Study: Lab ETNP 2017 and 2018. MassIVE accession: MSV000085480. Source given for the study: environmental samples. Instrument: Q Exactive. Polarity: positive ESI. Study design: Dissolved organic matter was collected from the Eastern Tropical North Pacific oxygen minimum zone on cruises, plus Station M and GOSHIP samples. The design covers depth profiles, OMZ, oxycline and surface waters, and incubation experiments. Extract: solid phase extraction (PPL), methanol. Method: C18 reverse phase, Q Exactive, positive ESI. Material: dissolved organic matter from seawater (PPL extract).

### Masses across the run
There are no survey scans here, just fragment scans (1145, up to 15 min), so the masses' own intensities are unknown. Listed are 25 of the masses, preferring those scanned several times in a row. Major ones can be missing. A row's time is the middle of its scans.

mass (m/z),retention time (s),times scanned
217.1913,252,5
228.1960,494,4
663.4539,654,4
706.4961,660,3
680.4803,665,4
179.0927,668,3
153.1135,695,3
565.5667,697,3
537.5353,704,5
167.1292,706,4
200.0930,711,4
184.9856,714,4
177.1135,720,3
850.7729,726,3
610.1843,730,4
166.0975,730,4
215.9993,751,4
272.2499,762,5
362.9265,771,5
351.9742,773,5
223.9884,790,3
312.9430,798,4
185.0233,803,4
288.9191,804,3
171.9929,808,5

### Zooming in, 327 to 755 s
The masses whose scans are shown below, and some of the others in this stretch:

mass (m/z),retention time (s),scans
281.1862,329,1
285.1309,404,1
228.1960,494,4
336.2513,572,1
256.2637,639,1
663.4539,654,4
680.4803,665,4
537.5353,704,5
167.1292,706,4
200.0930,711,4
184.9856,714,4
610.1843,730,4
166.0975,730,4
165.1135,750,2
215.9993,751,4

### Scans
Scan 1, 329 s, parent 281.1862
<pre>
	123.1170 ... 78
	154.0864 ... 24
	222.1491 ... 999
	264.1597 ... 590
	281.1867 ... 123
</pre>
Ion formula C15H25N2O3+; adduct and structure open.
Peak formulas, by exact mass: 123.1170: C9H15+ | 222.1491: C13H20NO2+ loss of C2H5NO | 264.1597: C15H22NO3+ loss of NH3 | 281.1867: C15H25N2O3+ precursor

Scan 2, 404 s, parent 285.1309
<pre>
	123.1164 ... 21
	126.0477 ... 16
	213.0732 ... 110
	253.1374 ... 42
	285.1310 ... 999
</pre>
Ion formula C12H22NaO6+; adduct and structure open.
Structure candidates for C12H22O6 [M+Na]+, most likely first: bis(2-ethoxyethyl) butanedioate, CCOCCOC(=O)CCC(=O)OCCOCC 0.12 | something else 0.88
Peak formulas, by exact mass: 123.1164: C9H15+ | 213.0732: C8H14NaO5+ loss of C4H8O | 285.1310: C12H22NaO6+ precursor

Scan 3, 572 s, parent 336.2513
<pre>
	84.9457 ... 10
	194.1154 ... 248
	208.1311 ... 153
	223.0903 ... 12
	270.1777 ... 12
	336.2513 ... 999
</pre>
Ion formula C18H35NNaO3+; adduct and structure open.
Peak formulas, by exact mass: 194.1154: C9H17NNaO2+ | 208.1311: C10H19NNaO2+ | 336.2513: C18H35NNaO3+ precursor

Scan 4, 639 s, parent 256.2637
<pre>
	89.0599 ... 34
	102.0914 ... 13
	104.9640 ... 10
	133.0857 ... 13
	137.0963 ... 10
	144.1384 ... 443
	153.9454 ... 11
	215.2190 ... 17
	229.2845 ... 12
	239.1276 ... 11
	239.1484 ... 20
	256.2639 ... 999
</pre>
Likely formula C16H33NO ([M+H]+, ion C16H34NO+). Class: Fatty Acyls.
Structure candidates for C16H33NO [M+H]+, most likely first: N-octyloctanamide, CCCCCCCCNC(=O)CCCCCCC 0.17 | N-(6-methylheptyl)octanamide, CCCCCCCC(=O)NCCCCCC(C)C 0.03 | something else 0.80
Peak formulas, by exact mass: 144.1384: C8H18NO+ | 256.2639: C16H34NO+ precursor

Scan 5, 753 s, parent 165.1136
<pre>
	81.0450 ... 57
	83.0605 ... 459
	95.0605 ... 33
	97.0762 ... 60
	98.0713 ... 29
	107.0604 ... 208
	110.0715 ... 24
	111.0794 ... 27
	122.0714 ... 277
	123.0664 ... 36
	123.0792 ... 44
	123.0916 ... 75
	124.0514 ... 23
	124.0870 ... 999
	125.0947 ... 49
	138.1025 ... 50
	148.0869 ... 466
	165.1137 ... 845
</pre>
Ion formula C8H13N4+; adduct and structure open.
Peak formulas, by exact mass: 81.0450: C4H5N2+ loss of C4H8N2 | 83.0605: C4H7N2+ loss of C4H6N2 | 97.0762: C5H9N2+ loss of C3H4N2 | 107.0604: C6H7N2+ loss of C2H6N2 | 122.0714: C6H8N3+ loss of C2H5N | 123.0916: C7H11N2+ loss of CH2N2 | 124.0870: C6H10N3+ loss of C2H3N | 138.1025: C7H12N3+ loss of HCN | 148.0869: C8H10N3+ loss of NH3 | 165.1137: C8H13N4+ precursor

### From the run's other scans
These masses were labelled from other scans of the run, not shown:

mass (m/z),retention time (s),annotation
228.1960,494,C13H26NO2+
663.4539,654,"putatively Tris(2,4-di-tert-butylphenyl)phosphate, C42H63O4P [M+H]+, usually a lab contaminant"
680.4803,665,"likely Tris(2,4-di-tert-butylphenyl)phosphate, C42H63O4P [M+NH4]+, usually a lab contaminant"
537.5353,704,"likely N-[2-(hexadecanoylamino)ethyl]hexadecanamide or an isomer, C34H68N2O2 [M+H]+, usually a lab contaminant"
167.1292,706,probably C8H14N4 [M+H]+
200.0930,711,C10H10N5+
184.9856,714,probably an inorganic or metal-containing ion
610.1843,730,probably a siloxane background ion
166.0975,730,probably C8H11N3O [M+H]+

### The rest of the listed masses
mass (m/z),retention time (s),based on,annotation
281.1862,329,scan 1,C15H25N2O3+
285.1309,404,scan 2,C12H22NaO6+
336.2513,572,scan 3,C18H35NNaO3+
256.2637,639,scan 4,probably C16H33NO [M+H]+
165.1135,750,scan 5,C8H13N4+
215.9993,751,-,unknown